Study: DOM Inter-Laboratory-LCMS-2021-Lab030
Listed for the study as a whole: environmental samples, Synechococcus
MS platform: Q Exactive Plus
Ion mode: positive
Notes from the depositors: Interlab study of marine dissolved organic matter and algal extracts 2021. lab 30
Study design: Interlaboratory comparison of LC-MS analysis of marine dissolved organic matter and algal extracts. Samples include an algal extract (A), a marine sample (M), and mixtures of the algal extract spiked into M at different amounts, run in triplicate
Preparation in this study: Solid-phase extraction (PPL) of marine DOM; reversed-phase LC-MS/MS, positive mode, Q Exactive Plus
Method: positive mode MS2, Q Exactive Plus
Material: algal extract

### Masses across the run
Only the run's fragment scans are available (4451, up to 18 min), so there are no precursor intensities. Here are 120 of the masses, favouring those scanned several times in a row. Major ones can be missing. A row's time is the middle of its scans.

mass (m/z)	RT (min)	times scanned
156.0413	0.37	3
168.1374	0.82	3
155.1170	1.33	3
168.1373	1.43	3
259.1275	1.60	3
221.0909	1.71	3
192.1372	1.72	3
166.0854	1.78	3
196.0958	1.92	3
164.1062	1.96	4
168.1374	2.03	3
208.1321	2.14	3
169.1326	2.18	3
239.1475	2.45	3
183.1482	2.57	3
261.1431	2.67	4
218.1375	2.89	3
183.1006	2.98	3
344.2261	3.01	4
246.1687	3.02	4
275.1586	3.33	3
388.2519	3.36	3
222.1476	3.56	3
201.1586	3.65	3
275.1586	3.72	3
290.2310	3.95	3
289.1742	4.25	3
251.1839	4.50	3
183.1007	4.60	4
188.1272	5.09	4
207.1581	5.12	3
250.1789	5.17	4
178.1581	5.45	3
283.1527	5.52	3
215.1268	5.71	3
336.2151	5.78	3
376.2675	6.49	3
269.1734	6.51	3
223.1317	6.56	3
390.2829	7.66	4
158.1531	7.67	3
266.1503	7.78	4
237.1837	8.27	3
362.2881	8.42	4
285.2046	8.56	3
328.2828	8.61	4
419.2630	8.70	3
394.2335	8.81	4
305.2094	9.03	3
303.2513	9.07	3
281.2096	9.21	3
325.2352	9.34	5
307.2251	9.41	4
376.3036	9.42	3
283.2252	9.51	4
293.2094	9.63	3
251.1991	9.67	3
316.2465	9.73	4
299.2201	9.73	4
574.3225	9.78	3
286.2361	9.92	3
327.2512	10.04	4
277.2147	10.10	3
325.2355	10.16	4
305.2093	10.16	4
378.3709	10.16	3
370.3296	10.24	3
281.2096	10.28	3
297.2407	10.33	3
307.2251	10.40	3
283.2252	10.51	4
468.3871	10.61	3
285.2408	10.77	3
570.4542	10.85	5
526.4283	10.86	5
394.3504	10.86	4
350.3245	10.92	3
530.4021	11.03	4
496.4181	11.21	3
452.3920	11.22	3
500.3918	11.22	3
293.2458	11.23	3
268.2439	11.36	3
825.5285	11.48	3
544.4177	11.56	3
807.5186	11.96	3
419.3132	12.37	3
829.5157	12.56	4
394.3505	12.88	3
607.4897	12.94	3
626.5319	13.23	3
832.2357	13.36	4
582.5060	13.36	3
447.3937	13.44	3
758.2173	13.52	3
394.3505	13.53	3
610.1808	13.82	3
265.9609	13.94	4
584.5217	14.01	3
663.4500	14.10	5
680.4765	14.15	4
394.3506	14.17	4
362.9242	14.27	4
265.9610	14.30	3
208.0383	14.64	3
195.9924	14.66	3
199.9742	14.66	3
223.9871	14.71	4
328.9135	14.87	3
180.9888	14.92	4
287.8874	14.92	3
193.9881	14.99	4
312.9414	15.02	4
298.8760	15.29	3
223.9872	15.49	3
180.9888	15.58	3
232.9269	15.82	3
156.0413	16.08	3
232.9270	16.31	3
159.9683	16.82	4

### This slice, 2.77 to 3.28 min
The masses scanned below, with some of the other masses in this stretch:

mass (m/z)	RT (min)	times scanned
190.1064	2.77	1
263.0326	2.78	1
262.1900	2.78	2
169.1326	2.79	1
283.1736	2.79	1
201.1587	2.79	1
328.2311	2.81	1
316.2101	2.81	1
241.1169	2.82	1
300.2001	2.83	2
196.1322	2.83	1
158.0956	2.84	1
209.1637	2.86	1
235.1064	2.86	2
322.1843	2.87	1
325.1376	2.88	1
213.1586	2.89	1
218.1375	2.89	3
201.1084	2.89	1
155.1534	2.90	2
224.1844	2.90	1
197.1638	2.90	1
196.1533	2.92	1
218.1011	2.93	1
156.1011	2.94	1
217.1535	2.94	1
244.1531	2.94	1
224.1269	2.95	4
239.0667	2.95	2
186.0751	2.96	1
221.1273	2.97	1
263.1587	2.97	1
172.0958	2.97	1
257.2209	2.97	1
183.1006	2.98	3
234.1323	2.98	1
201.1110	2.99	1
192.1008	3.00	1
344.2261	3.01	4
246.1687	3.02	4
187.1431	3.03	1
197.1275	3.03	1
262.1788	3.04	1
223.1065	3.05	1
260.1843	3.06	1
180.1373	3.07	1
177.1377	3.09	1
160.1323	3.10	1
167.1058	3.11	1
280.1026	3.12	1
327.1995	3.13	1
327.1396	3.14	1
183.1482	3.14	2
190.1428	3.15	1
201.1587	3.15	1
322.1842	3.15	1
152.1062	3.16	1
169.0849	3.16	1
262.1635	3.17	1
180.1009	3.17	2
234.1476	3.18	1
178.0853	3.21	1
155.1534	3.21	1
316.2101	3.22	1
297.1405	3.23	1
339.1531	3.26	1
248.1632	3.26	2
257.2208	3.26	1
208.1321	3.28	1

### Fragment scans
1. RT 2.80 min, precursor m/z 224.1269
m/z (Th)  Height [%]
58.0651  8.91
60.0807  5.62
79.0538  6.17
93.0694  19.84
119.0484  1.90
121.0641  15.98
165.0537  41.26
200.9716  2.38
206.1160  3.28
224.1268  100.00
Assigned product ions: 165.0537 C9H9O3+, 121.0641 C8H9O+, 93.0694 C7H9+. The ion is C12H18NO3+. (p = 1.00)

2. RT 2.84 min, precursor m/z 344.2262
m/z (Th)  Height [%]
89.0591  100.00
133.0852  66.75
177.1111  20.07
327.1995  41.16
Best structure, with high confidence: heptaethylene glycol, OCCOCCOCCOCCOCCOCCOCCO (C14H30O8, [M+NH4]+). (p = 0.96). Likely class: Organooxygen compounds.
Chance of each structure for C14H30O8 [M+NH4]+: heptaethylene glycol, OCCOCCOCCOCCOCCOCCOCCO, p=0.96; something else, p=0.04

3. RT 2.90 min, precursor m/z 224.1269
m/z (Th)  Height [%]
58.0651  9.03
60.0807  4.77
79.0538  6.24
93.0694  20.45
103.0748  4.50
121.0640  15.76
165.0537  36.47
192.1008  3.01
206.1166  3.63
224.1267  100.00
Fragments: 165.0537 C9H9O3+, 121.0640 C8H9O+, 93.0694 C7H9+, 79.0538 C6H7+, 60.0807 C3H10N+, 58.0651 C3H8N+. The ion is C12H18NO3+. (p = 1.00)

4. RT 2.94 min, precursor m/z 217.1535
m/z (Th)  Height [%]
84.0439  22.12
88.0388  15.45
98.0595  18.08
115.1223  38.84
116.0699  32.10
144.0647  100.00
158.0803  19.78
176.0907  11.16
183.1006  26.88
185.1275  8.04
Mass differences fit C3H9N to 158.0803. Ion formula probably C10H21N2O3+. (p = 0.77)

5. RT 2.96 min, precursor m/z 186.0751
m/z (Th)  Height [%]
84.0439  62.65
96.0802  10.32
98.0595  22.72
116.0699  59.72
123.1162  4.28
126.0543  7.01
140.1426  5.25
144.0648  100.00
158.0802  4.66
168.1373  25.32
Assigned ions: 144.0648 C6H10NO3+, 116.0699 C5H10NO2+, 84.0439 C4H6NO+. The ion is C8H12NO4+. (p = 1.00). Likely class: Carboxylic acids and derivatives.
Chance of each structure: N2-Acetyl-aminoadipate, CC(=O)NC(CCCC(=O)O)C(=O)O as [M+H-H2O]+, p=0.06; methyl 1-acetyl-5-oxopyrrolidine-2-carboxylate, COC(=O)C1CCC(=O)N1C(C)=O as [M+H]+, p=0.04; something else, p=0.90

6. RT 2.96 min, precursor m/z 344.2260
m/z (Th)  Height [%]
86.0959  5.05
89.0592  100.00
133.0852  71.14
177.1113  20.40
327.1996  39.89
Assigned product ions: 327.1996 C14H31O8+, 177.1113 C8H17O4+, 133.0852 C6H13O3+, 89.0592 C4H9O2+. Best structure, with high confidence: heptaethylene glycol, OCCOCCOCCOCCOCCOCCOCCO (C14H30O8, [M+NH4]+). (p = 0.96). Likely class: Organooxygen compounds.
Chance of each structure for C14H30O8 [M+NH4]+: heptaethylene glycol, OCCOCCOCCOCCOCCOCCOCCO, p=0.96; something else, p=0.04

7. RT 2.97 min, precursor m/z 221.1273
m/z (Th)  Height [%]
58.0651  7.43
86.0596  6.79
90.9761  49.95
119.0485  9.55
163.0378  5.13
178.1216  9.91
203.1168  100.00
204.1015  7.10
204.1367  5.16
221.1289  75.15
Mass differences fit H2O to 203.1168. Small ions: 86.0596 C4H8NO+, 58.0651 C3H8N+. No confident formula. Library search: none.

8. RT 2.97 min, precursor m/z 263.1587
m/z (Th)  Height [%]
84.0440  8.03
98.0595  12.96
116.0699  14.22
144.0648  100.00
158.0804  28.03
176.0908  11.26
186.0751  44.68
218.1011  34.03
Fragment formulas: 218.1011 C9H16NO5+, 186.0751 C8H12NO4+, 158.0804 C7H12NO3+, 144.0648 C6H10NO3+, 116.0699 C5H10NO2+, 98.0595 C5H8NO+. The ion is C11H23N2O5+. (p = 1.00) Likely class: Carboxylic acids and derivatives.

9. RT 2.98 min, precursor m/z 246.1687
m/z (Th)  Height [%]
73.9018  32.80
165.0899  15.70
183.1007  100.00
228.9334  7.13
Peaks explained: 183.1007 C10H15O3+, 165.0899 C10H13O2+. The ion is C12H24NO4+. (p = 0.97)

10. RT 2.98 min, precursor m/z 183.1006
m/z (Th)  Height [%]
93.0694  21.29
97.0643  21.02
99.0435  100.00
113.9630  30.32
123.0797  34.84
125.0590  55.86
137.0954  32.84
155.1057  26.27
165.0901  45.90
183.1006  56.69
Peaks explained: 125.0590 C7H9O2+, 99.0435 C5H7O2+. The ion is C10H15O3+. Possibly formed in the source. (p = 1.00)

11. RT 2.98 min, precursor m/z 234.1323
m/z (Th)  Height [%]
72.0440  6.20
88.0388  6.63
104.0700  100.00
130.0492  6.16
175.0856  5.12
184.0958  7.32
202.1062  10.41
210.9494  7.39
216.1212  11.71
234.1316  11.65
Mass differences fit H2O to 216.1212, CH4O to 202.1062. Fragments: 216.1212 C10H18NO4+, 104.0700 C4H10NO2+. Tentatively Methyl pantothenate, COC(=O)CCNC(=O)C(O)C(C)(C)CO (C10H19NO5, [M+H]+). (p = 0.64). Likely class: Carboxylic acids and derivatives.
Chance of each structure for C10H19NO5 [M+H]+: Methyl pantothenate, COC(=O)CCNC(=O)C(O)C(C)(C)CO, p=0.64; something else, p=0.36

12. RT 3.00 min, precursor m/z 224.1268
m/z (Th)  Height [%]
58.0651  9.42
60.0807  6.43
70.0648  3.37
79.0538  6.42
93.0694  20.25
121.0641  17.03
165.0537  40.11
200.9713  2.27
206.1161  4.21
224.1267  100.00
Assigned product ions: 165.0537 C9H9O3+, 121.0641 C8H9O+, 93.0694 C7H9+. The ion is C12H18NO3+. (p = 1.00)

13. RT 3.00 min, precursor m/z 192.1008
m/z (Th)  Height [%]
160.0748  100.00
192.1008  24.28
The ion is C11H14NO2+. (p = 0.99)

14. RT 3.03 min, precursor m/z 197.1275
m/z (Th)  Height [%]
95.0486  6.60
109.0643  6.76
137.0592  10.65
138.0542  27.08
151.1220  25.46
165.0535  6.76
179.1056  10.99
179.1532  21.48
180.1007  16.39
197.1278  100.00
Fragment formulas: 180.1007 C10H14NO2+, 151.1220 C9H15N2+, 138.0542 C7H8NO2+. The ion is C10H17N2O2+. (p = 0.99)

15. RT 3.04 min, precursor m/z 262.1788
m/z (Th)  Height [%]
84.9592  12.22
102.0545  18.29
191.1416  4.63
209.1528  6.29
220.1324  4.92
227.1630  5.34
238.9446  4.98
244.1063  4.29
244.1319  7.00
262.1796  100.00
Mass differences fit C3H6 to 220.1324. Fragment formulas: 209.1528 C13H21O2+, 102.0545 C4H8NO2+. Ion formula probably C16H24NO2+. (p = 0.86)

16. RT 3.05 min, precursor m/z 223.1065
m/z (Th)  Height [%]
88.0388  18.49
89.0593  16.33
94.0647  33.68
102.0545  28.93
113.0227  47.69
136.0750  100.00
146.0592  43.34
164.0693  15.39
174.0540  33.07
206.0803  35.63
Assigned product ions: 136.0750 C8H10NO+, 113.0227 C5H5O3+. Likely formula C11H14N2O3 ([M+H]+, ion C11H15N2O3+). (p = 0.95). Likely class: Organooxygen compounds.
Chance of each structure for C11H14N2O3 [M+H]+: methyl 2-amino-4-(2-aminophenyl)-4-oxobutanoate, COC(=O)C(N)CC(=O)c1ccccc1N (in silico), p=0.22; something else, p=0.78

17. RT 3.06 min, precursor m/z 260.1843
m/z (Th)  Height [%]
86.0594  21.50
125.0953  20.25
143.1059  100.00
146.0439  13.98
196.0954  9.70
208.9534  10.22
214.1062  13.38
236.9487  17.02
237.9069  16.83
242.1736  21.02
Mass differences fit H2O to 242.1736. Fragments: 242.1736 C13H24NO3+, 146.0439 C5H8NO4+, 143.1059 C8H15O2+, 125.0953 C8H13O+, 86.0594 C4H8NO+. Ion formula probably C13H26NO4+. (p = 0.77)

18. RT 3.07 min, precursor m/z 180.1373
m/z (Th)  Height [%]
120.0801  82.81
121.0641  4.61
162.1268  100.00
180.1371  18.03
Fragments: 162.1268 C11H16N+, 121.0641 C8H9O+, 120.0801 C8H10N+. The ion is C11H18NO+. (p = 1.00)

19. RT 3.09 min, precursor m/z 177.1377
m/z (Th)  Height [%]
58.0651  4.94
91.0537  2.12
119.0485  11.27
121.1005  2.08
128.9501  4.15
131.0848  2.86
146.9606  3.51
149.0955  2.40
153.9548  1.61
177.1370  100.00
Ion formula probably C11H17N2+. This spectrum alone may not be enough to confirm it.

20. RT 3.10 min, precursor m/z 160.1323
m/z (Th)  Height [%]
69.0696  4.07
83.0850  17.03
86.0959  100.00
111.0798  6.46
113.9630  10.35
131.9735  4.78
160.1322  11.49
Assigned product ions: 111.0798 C7H11O+, 86.0959 C5H12N+, 83.0850 C6H11+. The ion is C8H18NO2+. (p = 1.00)

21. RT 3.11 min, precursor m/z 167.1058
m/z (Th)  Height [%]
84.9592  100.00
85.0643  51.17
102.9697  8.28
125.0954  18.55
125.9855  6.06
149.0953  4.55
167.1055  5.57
Mass differences fit C2H2O to 125.0954. The ion is C10H15O2+. This ion alone may not settle the call. Much of the strong signal is not assigned to this ion.

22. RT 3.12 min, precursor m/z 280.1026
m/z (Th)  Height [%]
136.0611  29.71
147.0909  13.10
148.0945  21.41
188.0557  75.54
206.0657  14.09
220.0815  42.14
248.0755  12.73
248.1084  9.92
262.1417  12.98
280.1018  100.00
Fragments: 248.0755 C10H10N5O3+, 220.0815 C9H10N5O2+, 206.0657 C8H8N5O2+, 188.0557 C8H6N5O+, 147.0909 C9H11N2+, 136.0611 C5H6N5+. Likely formula C11H13N5O4 ([M+H]+, ion C11H14N5O4+). (p = 0.94). Likely class: Carboxylic acids and derivatives.
Chance of each structure for C11H13N5O4 [M+H]+: COC(=O)CC(Nc1ncnc2nc[nH]c12)C(=O)OC (in silico), p=0.17; something else, p=0.83

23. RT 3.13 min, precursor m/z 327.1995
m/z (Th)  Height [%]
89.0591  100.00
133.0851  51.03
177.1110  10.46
Fragment formulas: 177.1110 C8H17O4+, 133.0851 C6H13O3+, 89.0591 C4H9O2+. The ion is C14H31O8+. (p = 1.00) Likely class: Organooxygen compounds.

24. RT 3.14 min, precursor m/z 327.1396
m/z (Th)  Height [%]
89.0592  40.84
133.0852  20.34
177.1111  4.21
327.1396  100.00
Likely formula C14H24O7 ([M+Na]+, ion C14H24NaO7+). This ion alone may not settle the call. (p = 0.92)

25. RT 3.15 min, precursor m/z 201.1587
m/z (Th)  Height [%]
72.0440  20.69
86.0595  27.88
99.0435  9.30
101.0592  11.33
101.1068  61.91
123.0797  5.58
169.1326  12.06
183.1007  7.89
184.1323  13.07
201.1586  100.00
Peaks explained: 184.1323 C10H18NO2+, 101.1068 C5H13N2+, 86.0595 C4H8NO+, 72.0440 C3H6NO+. The ion is C10H21N2O2+. (p = 0.95)

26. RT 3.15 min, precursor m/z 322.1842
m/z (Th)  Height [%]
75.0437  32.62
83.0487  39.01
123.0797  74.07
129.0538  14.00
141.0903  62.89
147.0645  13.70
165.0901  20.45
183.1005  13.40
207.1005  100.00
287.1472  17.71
Appears at about the same time as scan 24, and together they fit one molecule, C14H24O7, as [M+Na]+ there and [M+NH4]+ here. That would make the ion C14H28NO7+.

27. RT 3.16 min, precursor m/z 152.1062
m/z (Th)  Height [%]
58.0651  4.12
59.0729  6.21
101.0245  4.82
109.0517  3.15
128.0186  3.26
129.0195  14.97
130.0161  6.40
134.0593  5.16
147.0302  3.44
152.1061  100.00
Ion formula probably C9H14NO+.

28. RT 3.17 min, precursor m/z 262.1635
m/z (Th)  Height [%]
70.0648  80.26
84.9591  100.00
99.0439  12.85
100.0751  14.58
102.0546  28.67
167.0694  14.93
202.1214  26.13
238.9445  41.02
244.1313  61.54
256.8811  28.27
Ion formula probably C12H24NO5+. This ion alone may not settle the call.

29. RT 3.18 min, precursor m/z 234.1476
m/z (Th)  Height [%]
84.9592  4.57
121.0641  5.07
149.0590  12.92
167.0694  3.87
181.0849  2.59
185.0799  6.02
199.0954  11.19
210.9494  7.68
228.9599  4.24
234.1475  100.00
Peaks explained: 149.0590 C9H9O2+, 121.0641 C8H9O+. Ion formula probably C14H20NO2+.

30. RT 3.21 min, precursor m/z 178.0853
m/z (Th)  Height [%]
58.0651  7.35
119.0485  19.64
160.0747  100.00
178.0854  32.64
Peaks explained: 160.0747 C10H10NO+, 119.0485 C8H7O+, 58.0651 C3H8N+. The ion is C10H12NO2+. (p = 1.00).
Chance of each structure for C10H11NO2 [M+H]+: 2-oxo-N-(p-tolyl)propanamide, CC(=O)C(=O)Nc1ccc(C)cc1, p=0.06; 5-Hydroxytryptophol, OCCc1c[nH]c2ccc(O)cc12, p=0.05; something else, p=0.89

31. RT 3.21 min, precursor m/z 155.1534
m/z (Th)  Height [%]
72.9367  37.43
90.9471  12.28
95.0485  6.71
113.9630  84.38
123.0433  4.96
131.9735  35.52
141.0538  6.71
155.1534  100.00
Ion formula probably C9H19N2+. This spectrum alone may not be enough to confirm it. Much of the strong signal is not assigned to this ion.

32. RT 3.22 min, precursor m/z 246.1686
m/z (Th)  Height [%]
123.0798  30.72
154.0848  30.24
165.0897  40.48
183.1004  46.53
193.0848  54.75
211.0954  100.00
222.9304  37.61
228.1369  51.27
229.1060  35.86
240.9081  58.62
Assigned product ions: 183.1004 C10H15O3+, 165.0897 C10H13O2+, 123.0798 C8H11O+. Ion formula probably C12H24NO4+.

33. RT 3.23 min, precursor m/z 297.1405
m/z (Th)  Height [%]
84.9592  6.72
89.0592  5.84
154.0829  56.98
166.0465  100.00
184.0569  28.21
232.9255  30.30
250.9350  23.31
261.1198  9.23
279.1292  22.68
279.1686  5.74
Mass differences fit H2O to 279.1292. Small ions: 89.0592 C4H9O2+. No confident formula. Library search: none.

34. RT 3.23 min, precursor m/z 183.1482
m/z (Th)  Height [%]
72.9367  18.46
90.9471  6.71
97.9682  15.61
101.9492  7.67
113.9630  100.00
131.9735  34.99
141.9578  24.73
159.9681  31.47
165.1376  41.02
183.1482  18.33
Mass differences fit H2O to 165.1376. Ion formula probably C10H19N2O+. Much of the strong signal is not assigned to this ion.

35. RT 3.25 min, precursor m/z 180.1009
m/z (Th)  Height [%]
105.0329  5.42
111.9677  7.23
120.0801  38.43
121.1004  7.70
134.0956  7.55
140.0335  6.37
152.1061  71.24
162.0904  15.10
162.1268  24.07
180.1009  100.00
Mass differences fit H2O to 162.0904, CO to 152.1061, CH2O2 to 134.0956, C2H4O2 to 120.0801. Fragment formulas: 152.1061 C9H14NO+, 120.0801 C8H10N+. Likely formula C10H13NO2 ([M+H]+, ion C10H14NO2+). (p = 0.73).
Chance of each structure for C10H13NO2 [M+H]+: fusaric acid, CCCCc1ccc(C(=O)O)nc1, p=0.35; something else, p=0.65

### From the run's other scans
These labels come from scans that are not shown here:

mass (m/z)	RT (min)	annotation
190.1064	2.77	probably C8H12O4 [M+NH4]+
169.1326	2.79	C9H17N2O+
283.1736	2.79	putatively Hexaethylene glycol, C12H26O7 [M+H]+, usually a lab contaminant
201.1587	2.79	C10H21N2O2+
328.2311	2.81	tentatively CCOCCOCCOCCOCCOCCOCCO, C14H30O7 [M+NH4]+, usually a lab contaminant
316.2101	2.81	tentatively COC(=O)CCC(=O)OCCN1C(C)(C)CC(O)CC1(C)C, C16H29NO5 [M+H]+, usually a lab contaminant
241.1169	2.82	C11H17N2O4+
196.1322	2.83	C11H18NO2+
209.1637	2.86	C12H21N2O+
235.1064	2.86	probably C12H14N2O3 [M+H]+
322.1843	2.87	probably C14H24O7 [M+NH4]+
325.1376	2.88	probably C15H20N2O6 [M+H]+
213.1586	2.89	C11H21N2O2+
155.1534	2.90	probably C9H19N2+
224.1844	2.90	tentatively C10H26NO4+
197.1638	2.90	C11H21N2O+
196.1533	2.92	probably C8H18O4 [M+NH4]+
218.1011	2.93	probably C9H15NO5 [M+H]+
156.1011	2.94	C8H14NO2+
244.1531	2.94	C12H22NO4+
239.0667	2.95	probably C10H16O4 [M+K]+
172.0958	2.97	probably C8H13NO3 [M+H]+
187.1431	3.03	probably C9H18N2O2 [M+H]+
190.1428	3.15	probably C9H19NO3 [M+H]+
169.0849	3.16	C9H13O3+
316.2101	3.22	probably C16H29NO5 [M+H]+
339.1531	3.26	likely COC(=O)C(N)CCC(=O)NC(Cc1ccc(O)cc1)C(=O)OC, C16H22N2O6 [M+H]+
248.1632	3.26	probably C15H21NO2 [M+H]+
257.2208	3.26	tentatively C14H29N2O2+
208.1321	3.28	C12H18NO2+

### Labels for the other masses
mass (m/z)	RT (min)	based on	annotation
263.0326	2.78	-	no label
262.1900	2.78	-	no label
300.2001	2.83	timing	probably [M+NH4]+ of the molecule that gives 283.1736 (putatively Hexaethylene glycol), usually a lab contaminant
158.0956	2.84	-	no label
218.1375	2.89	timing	probably [M+NH4]+ of the molecule that gives 239.0667 (C10H16O4)
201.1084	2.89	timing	probably [M+Na]+ of the molecule that gives 196.1533 (C8H18O4)
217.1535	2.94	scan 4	tentatively C10H21N2O3+
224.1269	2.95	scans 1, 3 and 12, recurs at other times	C12H18NO3+ (perhaps background, or a peak's tail)
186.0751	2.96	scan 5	C8H12NO4+
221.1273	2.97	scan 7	no label
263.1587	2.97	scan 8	C11H23N2O5+
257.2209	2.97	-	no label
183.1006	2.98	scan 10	C10H15O3+
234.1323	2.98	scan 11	tentatively Methyl pantothenate, C10H19NO5 [M+H]+
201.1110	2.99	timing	probably [M+H]+ of the molecule that gives 239.0667 (C10H16O4)
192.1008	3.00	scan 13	C11H14NO2+
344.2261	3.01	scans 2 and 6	heptaethylene glycol, C14H30O8 [M+NH4]+, usually a lab contaminant
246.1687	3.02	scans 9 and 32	C12H24NO4+
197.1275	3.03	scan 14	C10H17N2O2+
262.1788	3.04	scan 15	tentatively C16H24NO2+
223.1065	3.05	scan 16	probably C11H14N2O3 [M+H]+
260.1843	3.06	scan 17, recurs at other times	tentatively C13H26NO4+ (perhaps background, or a peak's tail)
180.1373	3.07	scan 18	C11H18NO+
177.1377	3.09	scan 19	tentatively C11H17N2+
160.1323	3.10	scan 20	C8H18NO2+
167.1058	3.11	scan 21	probably C10H15O2+ (the spectrum may be mixed)
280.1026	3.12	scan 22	probably C11H13N5O4 [M+H]+
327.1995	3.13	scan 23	C14H31O8+
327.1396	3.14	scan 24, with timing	probably [M+Na]+ of the molecule that gives 322.1842 (C14H24O7)
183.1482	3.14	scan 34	tentatively C10H19N2O+ (the spectrum may be mixed)
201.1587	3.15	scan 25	C10H21N2O2+
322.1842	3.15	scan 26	probably C14H24O7 [M+NH4]+
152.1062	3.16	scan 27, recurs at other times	tentatively C9H14NO+ (perhaps background, or a peak's tail)
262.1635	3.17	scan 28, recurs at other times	tentatively C12H24NO5+ (perhaps background, or a peak's tail)
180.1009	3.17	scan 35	probably C10H13NO2 [M+H]+
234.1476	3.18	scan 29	tentatively C14H20NO2+
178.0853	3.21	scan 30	C10H12NO2+
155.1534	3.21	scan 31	tentatively C9H19N2+ (the spectrum may be mixed)
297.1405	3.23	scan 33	no label

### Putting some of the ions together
- At 2.79 min, 2 masses probably come from one molecule, putatively Hexaethylene glycol (C12H26O7), usually a lab contaminant: 283.1736 [M+H]+ and 300.2001 [M+NH4]+.
- At 2.92 min, 2 masses probably come from one molecule, C8H18O4: 196.1533 [M+NH4]+ and 201.1084 [M+Na]+.
- At 2.95 min, 3 masses probably come from one molecule, C10H16O4: 239.0667 [M+K]+, 201.1110 [M+H]+ and 218.1375 [M+NH4]+.
- At 3.15 min, 2 masses probably come from one molecule, C14H24O7: 322.1842 [M+NH4]+ and 327.1396 [M+Na]+.